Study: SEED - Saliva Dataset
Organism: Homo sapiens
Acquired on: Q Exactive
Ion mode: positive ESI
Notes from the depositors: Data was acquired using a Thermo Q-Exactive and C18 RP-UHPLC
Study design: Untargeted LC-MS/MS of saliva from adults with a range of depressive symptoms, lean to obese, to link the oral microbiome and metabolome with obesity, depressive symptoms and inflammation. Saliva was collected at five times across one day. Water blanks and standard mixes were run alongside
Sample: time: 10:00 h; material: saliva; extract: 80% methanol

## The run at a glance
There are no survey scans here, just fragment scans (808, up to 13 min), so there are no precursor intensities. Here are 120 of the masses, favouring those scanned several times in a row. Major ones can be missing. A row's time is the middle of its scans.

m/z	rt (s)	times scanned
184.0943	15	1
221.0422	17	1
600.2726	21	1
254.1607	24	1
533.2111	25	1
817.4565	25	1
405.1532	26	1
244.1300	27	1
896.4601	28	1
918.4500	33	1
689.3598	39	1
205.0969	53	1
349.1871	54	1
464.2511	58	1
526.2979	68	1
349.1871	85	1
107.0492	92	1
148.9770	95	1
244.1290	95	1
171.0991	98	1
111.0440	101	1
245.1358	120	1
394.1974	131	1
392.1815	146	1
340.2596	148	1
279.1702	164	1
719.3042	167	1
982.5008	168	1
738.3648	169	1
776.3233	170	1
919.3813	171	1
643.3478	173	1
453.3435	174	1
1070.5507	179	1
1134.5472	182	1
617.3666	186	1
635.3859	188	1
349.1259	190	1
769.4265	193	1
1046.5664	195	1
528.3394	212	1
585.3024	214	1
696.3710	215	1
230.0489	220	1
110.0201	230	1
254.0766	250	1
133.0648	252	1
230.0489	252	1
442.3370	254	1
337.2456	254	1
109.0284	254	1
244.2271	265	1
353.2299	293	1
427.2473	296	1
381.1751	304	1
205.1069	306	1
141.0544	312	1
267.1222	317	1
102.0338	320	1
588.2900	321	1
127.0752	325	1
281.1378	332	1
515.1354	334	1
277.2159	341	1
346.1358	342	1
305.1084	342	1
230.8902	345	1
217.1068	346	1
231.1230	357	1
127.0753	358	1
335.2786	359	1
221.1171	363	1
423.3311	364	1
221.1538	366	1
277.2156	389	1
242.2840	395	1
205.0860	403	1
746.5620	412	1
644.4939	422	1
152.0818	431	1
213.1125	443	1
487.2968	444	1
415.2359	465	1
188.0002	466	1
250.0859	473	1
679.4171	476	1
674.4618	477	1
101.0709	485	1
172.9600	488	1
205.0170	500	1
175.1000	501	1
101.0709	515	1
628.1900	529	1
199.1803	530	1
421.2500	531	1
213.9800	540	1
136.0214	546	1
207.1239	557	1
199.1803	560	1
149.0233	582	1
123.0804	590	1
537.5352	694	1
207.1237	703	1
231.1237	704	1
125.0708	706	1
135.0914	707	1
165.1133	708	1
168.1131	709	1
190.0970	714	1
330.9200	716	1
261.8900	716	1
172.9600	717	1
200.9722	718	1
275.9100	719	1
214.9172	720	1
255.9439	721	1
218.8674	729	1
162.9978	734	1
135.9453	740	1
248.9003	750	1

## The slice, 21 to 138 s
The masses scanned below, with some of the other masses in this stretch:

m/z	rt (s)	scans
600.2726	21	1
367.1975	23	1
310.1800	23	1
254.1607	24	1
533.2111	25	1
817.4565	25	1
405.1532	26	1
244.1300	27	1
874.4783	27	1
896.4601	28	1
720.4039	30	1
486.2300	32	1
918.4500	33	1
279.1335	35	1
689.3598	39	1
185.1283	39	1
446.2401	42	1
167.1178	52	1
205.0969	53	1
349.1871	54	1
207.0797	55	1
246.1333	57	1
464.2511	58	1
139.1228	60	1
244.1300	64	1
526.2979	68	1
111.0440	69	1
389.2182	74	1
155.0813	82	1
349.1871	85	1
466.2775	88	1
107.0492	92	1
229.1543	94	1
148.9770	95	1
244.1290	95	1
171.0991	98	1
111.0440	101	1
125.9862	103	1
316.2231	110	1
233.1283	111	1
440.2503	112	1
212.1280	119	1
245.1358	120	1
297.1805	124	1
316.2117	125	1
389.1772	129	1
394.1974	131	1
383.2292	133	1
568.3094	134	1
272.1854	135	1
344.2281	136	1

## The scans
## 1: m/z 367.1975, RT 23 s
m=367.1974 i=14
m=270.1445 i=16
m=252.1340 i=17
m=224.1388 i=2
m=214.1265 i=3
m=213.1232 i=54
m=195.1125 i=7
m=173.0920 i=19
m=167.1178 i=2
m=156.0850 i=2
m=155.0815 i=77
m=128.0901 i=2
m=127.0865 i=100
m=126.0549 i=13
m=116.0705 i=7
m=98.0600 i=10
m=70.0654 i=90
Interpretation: Tentatively NCC(=O)N1CCCC1C(=O)N1CCCC1C(=O)N1CCCC1C(=O)O or a related isomer (C17H26N4O5, [M+H]+). Confidence 0.65.
Fragment ions: 70.0654: C4H8N+ | 98.0600: C5H8NO+ | 116.0705: C5H10NO2+ | 126.0549: C6H8NO2+ | 127.0865: C6H11N2O+ | 155.0815: C7H11N2O2+ | 173.0920: C7H13N2O3+ | 195.1125: C10H15N2O2+ | 213.1232: C10H17N2O3+ | 252.1340: C12H18N3O3+ | 270.1445: C12H20N3O4+ | 367.1974: precursor

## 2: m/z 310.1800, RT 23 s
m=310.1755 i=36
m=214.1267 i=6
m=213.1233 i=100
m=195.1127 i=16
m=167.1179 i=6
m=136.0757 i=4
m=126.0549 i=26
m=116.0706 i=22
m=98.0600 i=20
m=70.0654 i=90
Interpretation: By mass alone: 126.0549 C6H8NO2+, 116.0706 C5H10NO2+, 98.0600 C5H8NO+, 70.0654 C4H8N+. Commonly read as 70.0654 (proline immonium), though other structures fit.

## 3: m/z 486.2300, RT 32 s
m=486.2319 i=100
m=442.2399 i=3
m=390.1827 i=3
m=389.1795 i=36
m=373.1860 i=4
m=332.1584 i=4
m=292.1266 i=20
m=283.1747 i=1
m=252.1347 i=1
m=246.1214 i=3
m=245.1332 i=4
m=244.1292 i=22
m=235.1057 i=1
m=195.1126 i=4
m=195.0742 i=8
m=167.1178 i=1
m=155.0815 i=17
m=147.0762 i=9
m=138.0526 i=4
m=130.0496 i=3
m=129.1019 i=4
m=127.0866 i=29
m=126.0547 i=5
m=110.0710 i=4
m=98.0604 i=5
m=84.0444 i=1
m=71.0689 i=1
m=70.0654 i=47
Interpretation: Ion C22H33N5NaO6+, likely [M+Na]+ of C22H33N5O6; structure open. Confidence 0.99.
Fragment ions: 70.0654: C4H8N+ | 98.0604: C5H8NO+ | 110.0710: C5H8N3+ | 126.0547: C6H8NO2+ | 127.0866: C6H11N2O+ | 129.1019: C6H13N2O+ | 130.0496: C5H8NO3+ | 138.0526: C5H9NNaO2+ | 147.0762: C5H11N2O3+ | 155.0815: C7H11N2O2+ | 195.0742: C7H12N2NaO3+ | 195.1126: C10H15N2O2+ | 244.1292: C10H18N3O4+ | 246.1214: C11H17N3NaO2+ | 332.1584: C15H23N3NaO4+ | 389.1795: C17H26N4NaO5+ | 486.2319: precursor
Candidates for C22H33N5O6 [M+Na]+, with the chance of each: NCC(=O)N1CCCC1C(=O)N1CCCC1C(=O)N1CCCC1C(=O)N1CCCC1C(=O)O 0.43 | other 0.57

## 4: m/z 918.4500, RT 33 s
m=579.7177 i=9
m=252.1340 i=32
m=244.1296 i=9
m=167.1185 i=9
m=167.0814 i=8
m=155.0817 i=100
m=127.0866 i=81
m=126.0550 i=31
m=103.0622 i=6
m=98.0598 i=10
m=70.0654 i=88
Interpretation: Tentative composition C49H60N9O9+. Confidence 0.73.
Fragment ions: 70.0654: C4H8N+ | 98.0598: C5H8NO+ | 126.0550: C6H8NO2+ | 127.0866: C6H11N2O+ | 155.0817: C7H11N2O2+ | 167.0814: C8H11N2O2+ | 167.1185: C9H15N2O+ | 252.1340: C12H18N3O3+

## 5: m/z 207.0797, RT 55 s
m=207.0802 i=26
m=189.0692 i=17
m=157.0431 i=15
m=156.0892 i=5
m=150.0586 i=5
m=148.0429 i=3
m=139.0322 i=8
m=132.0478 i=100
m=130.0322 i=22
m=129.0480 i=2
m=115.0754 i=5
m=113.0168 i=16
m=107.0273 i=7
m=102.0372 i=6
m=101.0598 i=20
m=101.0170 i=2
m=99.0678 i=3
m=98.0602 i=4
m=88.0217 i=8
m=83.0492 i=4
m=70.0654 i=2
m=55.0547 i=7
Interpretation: Ion C7H15N2O3S+, likely [M+H]+ of C7H14N2O3S; structure open. Confidence 0.88.
Fragment ions: 55.0547: C4H7+ | 88.0217: C3H6NS+ | 98.0602: C5H8NO+ | 101.0598: C5H9O2+ | 102.0372: C4H8NS+ | 107.0273: C2H7N2OS+ | 113.0168: C4H5N2S+ | 115.0754: C6H11O2+ | 130.0322: C5H8NOS+ | 132.0478: C5H10NOS+ | 139.0322: C6H7N2S+ | 150.0586: C5H12NO2S+ | 157.0431: C6H9N2OS+ | 189.0692: C7H13N2O2S+ | 207.0802: precursor

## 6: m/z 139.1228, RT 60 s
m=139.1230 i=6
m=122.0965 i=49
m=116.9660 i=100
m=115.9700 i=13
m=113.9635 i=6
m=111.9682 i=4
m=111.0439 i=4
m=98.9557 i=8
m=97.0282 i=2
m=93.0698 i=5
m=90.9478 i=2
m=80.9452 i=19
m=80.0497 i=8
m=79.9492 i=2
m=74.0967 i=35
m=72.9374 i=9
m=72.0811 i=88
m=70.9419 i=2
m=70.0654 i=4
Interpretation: The ion is C8H15N2+. Confidence 0.99.
Fragment ions: 70.0654: C4H8N+ | 72.0811: C4H10N+ | 74.0967: C4H12N+ | 80.0497: C5H6N+ | 93.0698: C7H9+ | 122.0965: C8H12N+ | 139.1230: precursor

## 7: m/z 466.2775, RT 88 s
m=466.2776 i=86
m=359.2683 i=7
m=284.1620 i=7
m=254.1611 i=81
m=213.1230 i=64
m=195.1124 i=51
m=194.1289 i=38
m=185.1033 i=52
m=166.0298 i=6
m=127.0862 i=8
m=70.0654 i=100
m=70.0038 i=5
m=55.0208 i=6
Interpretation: Ion C21H36N7O5+, likely [M+H]+ of C21H35N7O5; structure open. Confidence 0.96.
Fragment ions: 70.0654: C4H8N+ | 127.0862: C6H11N2O+ | 185.1033: C7H13N4O2+ | 194.1289: C10H16N3O+ | 195.1124: C10H15N2O2+ | 213.1230: C10H17N2O3+ | 254.1611: C11H20N5O2+ | 466.2776: precursor
Candidates for C21H35N7O5 [M+H]+, with the chance of each: N=C(N)NCCCC(NC(=O)C1CCCN1)C(=O)N1CCCC1C(=O)N1CCCC1C(=O)O (in silico) 0.19 | N=C(N)NCCCC(N)C(=O)N1CCCC1C(=O)N1CCCC1C(=O)N1CCCC1C(=O)O (in silico) 0.03 | other 0.78

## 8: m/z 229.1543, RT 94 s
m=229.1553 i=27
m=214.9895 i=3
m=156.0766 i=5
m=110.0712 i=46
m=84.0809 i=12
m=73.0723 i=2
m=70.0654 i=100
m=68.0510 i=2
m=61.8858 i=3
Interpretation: Ion C11H21N2O3+, likely [M+H]+ of C11H20N2O3; structure open. Confidence 0.98.
Fragment ions: 70.0654: C4H8N+ | 84.0809: C5H10N+ | 229.1553: precursor

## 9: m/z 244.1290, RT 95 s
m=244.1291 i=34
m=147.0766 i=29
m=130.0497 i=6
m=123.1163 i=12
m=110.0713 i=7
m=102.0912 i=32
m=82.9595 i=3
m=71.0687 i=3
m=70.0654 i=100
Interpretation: The ion is C10H18N3O4+. Confidence 1.00.
Fragment ions: 70.0654: C4H8N+ | 102.0912: C5H12NO+ | 110.0713: C5H8N3+ | 123.1163: C9H15+ | 130.0497: C5H8NO3+ | 147.0766: C5H11N2O3+ | 244.1291: precursor

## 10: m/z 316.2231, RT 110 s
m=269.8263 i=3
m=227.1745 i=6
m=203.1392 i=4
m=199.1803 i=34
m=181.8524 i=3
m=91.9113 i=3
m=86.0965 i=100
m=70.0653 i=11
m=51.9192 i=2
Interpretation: Ion C15H30N3O4+, likely [M+H]+ of C15H29N3O4; structure open. Confidence 0.99.
Fragment ions: 70.0653: C4H8N+ | 86.0965: C5H12N+ | 199.1803: C11H23N2O+ | 227.1745: C12H23N2O2+
Candidates for C15H29N3O4 [M+H]+, with the chance of each: Ile-Ile-Ala, CCC(C)C(N)C(=O)NC(C(=O)NC(C)C(=O)O)C(C)CC 0.09 | Leu-Leu-Ala, CC(C)CC(N)C(=O)NC(CC(C)C)C(=O)NC(C)C(=O)O 0.06 | Ile-Leu-Ala, CCC(C)C(N)C(=O)NC(CC(C)C)C(=O)NC(C)C(=O)O 0.06 | Leu-Ile-Ala, CCC(C)C(NC(=O)C(N)CC(C)C)C(=O)NC(C)C(=O)O 0.05 | other 0.74

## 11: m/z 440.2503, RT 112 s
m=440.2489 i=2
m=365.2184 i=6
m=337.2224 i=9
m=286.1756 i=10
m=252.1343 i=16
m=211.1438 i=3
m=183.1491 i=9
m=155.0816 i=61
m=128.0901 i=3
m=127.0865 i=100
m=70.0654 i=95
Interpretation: Ion C20H34N5O6+, likely [M+H]+ of C20H33N5O6; structure open. Confidence 1.00.
Fragment ions: 70.0654: C4H8N+ | 127.0865: C6H11N2O+ | 155.0816: C7H11N2O2+ | 183.1491: C10H19N2O+ | 252.1343: C12H18N3O3+ | 286.1756: C13H24N3O4+ | 337.2224: C17H29N4O3+ | 365.2184: C18H29N4O4+ | 440.2489: precursor
Candidates for C20H33N5O6 [M+H]+, with the chance of each: CCC(C)C(NC(=O)C1CCCN1C(=O)C1CCCN1C(=O)CN)C(=O)NCC(=O)O (in silico) 0.08 | CC(C)CC(NC(=O)C1CCCN1C(=O)C1CCCN1C(=O)CN)C(=O)NCC(=O)O (in silico) 0.04 | other 0.88

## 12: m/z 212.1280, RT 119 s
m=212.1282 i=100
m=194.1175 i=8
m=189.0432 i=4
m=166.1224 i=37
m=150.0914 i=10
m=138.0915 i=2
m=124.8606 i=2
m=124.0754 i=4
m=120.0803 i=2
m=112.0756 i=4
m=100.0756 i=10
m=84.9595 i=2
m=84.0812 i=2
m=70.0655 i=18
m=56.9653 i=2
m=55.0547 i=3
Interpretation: Ion C11H18NO3+, likely [M+H]+ of C11H17NO3; structure open. Confidence 0.75.
Fragment ions: 55.0547: C4H7+ | 70.0655: C4H8N+ | 84.0812: C5H10N+ | 100.0756: C5H10NO+ | 112.0756: C6H10NO+ | 120.0803: C8H10N+ | 124.0754: C7H10NO+ | 138.0915: C8H12NO+ | 150.0914: C9H12NO+ | 166.1224: C10H16NO+ | 194.1175: C11H16NO2+ | 212.1282: precursor
Candidates for C11H17NO3 [M+H]+, with the chance of each: C#CCCCC(=O)NC(C(=O)O)C(C)C (in silico) 0.12 | C#CCCCC(=O)NCCCCC(=O)O (in silico) 0.06 | other 0.82

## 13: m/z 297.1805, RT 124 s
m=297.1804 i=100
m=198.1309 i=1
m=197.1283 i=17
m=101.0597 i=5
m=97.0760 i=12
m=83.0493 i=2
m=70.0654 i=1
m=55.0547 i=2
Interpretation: Tentative composition C15H25N2O4+. Confidence 0.81.
Fragment ions: 55.0547: C4H7+ | 70.0654: C4H8N+ | 83.0493: C5H7O+ | 97.0760: C5H9N2+ | 101.0597: C5H9O2+ | 197.1283: C10H17N2O2+ | 297.1804: precursor

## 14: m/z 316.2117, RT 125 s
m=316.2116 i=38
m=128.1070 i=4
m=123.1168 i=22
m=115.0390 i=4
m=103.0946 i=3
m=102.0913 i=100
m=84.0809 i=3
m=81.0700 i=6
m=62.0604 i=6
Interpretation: Ion C16H30NO5+, likely [M+H]+ of C16H29NO5; structure open. Confidence 0.92. Likely class: Fatty Acyls.
Fragment ions: 62.0604: C2H8NO+ | 81.0700: C6H9+ | 102.0913: C5H12NO+ | 123.1168: C9H15+ | 316.2116: precursor
Candidates for C16H29NO5 [M+H]+, with the chance of each: COC(=O)CCC(=O)OCCN1C(C)(C)CC(O)CC1(C)C 0.11 | CC1(C)CC(OC(=O)CCCC(=O)O)CC(C)(C)N1CCO (in silico) 0.03 | COC(=O)CCC(=O)OC1CC(C)(C)N(CCO)C(C)(C)C1 (in silico) 0.03 | other 0.83

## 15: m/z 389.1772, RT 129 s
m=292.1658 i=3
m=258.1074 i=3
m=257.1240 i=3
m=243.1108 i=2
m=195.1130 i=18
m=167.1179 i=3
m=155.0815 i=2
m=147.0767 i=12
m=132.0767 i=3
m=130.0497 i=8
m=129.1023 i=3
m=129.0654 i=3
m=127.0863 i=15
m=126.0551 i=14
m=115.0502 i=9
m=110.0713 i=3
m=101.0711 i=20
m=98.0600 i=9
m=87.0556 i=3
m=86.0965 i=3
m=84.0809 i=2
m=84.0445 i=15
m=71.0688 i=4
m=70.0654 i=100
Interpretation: By mass alone: 147.0767 C5H11N2O3+, 130.0497 C5H8NO3+, 126.0551 C6H8NO2+, 115.0502 C4H7N2O2+, 101.0711 C4H9N2O+, 98.0600 C5H8NO+, 84.0445 C4H6NO+, 70.0654 C4H8N+. Commonly read as 70.0654 (proline immonium), though other structures fit. Tentative formulas, best first: C14H25N6O7+, score 0.08.

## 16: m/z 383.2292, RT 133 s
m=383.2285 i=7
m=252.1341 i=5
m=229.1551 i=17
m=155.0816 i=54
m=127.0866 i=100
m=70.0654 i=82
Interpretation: Ion C18H31N4O5+, likely [M+H]+ of C18H30N4O5; structure open. Confidence 1.00.
Fragment ions: 70.0654: C4H8N+ | 127.0866: C6H11N2O+ | 155.0816: C7H11N2O2+ | 229.1551: C11H21N2O3+ | 252.1341: C12H18N3O3+ | 383.2285: precursor
Candidates for C18H30N4O5 [M+H]+, with the chance of each: CC(C)CC(NC(=O)C1CCCN1C(=O)C1CCCN1C(=O)CN)C(=O)O (in silico) 0.10 | CCC(C)C(NC(=O)C1CCCN1C(=O)C1CCCN1C(=O)CN)C(=O)O (in silico) 0.06 | other 0.84

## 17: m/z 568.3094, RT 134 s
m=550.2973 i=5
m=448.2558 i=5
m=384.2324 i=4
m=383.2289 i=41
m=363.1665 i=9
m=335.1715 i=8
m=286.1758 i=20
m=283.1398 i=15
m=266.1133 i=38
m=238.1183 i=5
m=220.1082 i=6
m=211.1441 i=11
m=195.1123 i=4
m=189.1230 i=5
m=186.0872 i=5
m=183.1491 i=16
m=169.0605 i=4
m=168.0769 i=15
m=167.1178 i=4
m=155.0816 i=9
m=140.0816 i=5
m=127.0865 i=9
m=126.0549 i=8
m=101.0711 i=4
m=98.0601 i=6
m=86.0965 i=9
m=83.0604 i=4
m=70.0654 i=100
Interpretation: Ion C25H42N7O8+, likely [M+H]+ of C25H41N7O8; structure open. Confidence 0.94.
Fragment ions: 70.0654: C4H8N+ | 83.0604: C4H7N2+ | 86.0965: C5H12N+ | 98.0601: C5H8NO+ | 126.0549: C6H8NO2+ | 127.0865: C6H11N2O+ | 140.0816: C6H10N3O+ | 155.0816: C7H11N2O2+ | 168.0769: C7H10N3O2+ | 183.1491: C10H19N2O+ | 186.0872: C7H12N3O3+ | 189.1230: C8H17N2O3+ | 211.1441: C11H19N2O2+ | 220.1082: C11H14N3O2+ | 238.1183: C11H16N3O3+ | 266.1133: C12H16N3O4+ | 286.1758: C13H24N3O4+ | 363.1665: C17H23N4O5+ | 383.2289: C18H31N4O5+ | 448.2558: C22H34N5O5+ | 550.2973: C25H40N7O7+

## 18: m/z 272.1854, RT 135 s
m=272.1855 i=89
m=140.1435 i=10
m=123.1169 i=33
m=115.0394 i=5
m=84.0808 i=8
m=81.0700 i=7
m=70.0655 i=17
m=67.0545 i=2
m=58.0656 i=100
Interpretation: Ion C14H26NO4+, likely [M+H]+ of C14H25NO4; structure open. Confidence 0.97.
Fragment ions: 58.0656: C3H8N+ | 70.0655: C4H8N+ | 81.0700: C6H9+ | 84.0808: C5H10N+ | 115.0394: C5H7O3+ | 123.1169: C9H15+ | 140.1435: C9H18N+ | 272.1855: precursor
Candidates for C14H25NO4 [M+H]+, with the chance of each: COC(=O)CCC(=O)OC1CC(C)(C)NC(C)(C)C1 0.25 | CC1(C)CC(OC(=O)CCCC(=O)O)CC(C)(C)N1 0.23 | CC(CC(=O)OC1CC(C)(C)NC(C)(C)C1)C(=O)O 0.04 | other 0.48

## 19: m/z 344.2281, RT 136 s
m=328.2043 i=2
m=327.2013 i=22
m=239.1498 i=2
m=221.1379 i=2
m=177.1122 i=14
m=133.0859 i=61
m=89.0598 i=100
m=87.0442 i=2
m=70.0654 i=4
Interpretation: C14H30O8, seen as [M+NH4]+; assigned to heptaethylene glycol, OCCOCCOCCOCCOCCOCCOCCO. Confidence 0.96. Likely class: Organooxygen compounds.
Fragment ions: 89.0598: C4H9O2+ (piece *CCOCCO) | 133.0859: C6H13O3+ (piece *CCOCCOCCO) | 177.1122: C8H17O4+ (piece *CCOCCOCCOCCO) | 327.2013: C14H31O8+
Candidates for C14H30O8 [M+NH4]+, with the chance of each: heptaethylene glycol, OCCOCCOCCOCCOCCOCCOCCO 0.96 | other 0.04

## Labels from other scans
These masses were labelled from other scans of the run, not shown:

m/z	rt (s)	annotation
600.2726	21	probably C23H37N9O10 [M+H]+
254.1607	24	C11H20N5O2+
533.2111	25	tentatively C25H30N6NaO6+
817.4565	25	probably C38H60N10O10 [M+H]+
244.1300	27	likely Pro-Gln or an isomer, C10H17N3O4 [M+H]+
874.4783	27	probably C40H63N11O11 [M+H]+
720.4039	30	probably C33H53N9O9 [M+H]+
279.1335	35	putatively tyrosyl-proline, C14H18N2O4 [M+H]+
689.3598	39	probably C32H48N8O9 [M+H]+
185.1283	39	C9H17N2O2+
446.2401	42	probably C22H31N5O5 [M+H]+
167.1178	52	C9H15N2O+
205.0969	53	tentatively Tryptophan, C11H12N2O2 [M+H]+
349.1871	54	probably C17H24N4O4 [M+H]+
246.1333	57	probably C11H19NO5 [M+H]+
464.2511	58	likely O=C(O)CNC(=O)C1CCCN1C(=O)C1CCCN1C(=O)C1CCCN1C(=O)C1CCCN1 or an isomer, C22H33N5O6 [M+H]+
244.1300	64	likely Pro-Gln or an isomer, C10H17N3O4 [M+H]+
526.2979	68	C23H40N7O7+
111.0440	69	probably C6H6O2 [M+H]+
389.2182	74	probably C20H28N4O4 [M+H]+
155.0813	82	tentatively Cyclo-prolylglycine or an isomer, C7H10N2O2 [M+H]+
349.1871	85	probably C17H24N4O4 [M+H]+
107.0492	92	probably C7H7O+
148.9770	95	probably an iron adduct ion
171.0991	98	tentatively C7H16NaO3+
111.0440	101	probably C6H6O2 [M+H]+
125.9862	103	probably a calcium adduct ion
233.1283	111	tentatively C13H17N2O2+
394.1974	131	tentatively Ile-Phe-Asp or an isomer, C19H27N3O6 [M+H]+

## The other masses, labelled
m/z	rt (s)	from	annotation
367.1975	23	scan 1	tentatively NCC(=O)N1CCCC1C(=O)N1CCCC1C(=O)N1CCCC1C(=O)O or an isomer, C17H26N4O5 [M+H]+
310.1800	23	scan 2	unknown
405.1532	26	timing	probably [M+K]+ of the molecule that gives 367.1975 (tentatively NCC(=O)N1CCCC1C(=O)N1CCCC1C(=O)N1CCCC1C(=O)O or an isomer)
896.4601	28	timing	probably [M+Na]+ of the molecule that gives 874.4783 (C40H63N11O11)
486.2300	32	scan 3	probably C22H33N5O6 [M+Na]+
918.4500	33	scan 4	tentatively C49H60N9O9+
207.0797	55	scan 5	probably C7H14N2O3S [M+H]+
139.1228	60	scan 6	C8H15N2+
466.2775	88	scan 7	probably C21H35N7O5 [M+H]+
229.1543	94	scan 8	probably C11H20N2O3 [M+H]+
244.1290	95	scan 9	C10H18N3O4+
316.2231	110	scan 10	probably C15H29N3O4 [M+H]+
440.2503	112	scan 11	probably C20H33N5O6 [M+H]+
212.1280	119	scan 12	probably C11H17NO3 [M+H]+
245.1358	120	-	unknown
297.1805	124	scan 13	tentatively C15H25N2O4+
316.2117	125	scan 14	probably C16H29NO5 [M+H]+
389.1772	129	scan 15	unknown
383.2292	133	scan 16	probably C18H30N4O5 [M+H]+
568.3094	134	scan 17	probably C25H41N7O8 [M+H]+
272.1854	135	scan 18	probably C14H25NO4 [M+H]+
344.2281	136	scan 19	heptaethylene glycol, C14H30O8 [M+NH4]+, usually a lab contaminant

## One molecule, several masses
- At 23 s, 2 masses probably come from one molecule, tentatively NCC(=O)N1CCCC1C(=O)N1CCCC1C(=O)N1CCCC1C(=O)O or an isomer (C17H26N4O5): 367.1975 [M+H]+ and 405.1532 [M+K]+.
- At 27 s, 2 masses probably come from one molecule, C40H63N11O11: 874.4783 [M+H]+ and 896.4601 [M+Na]+.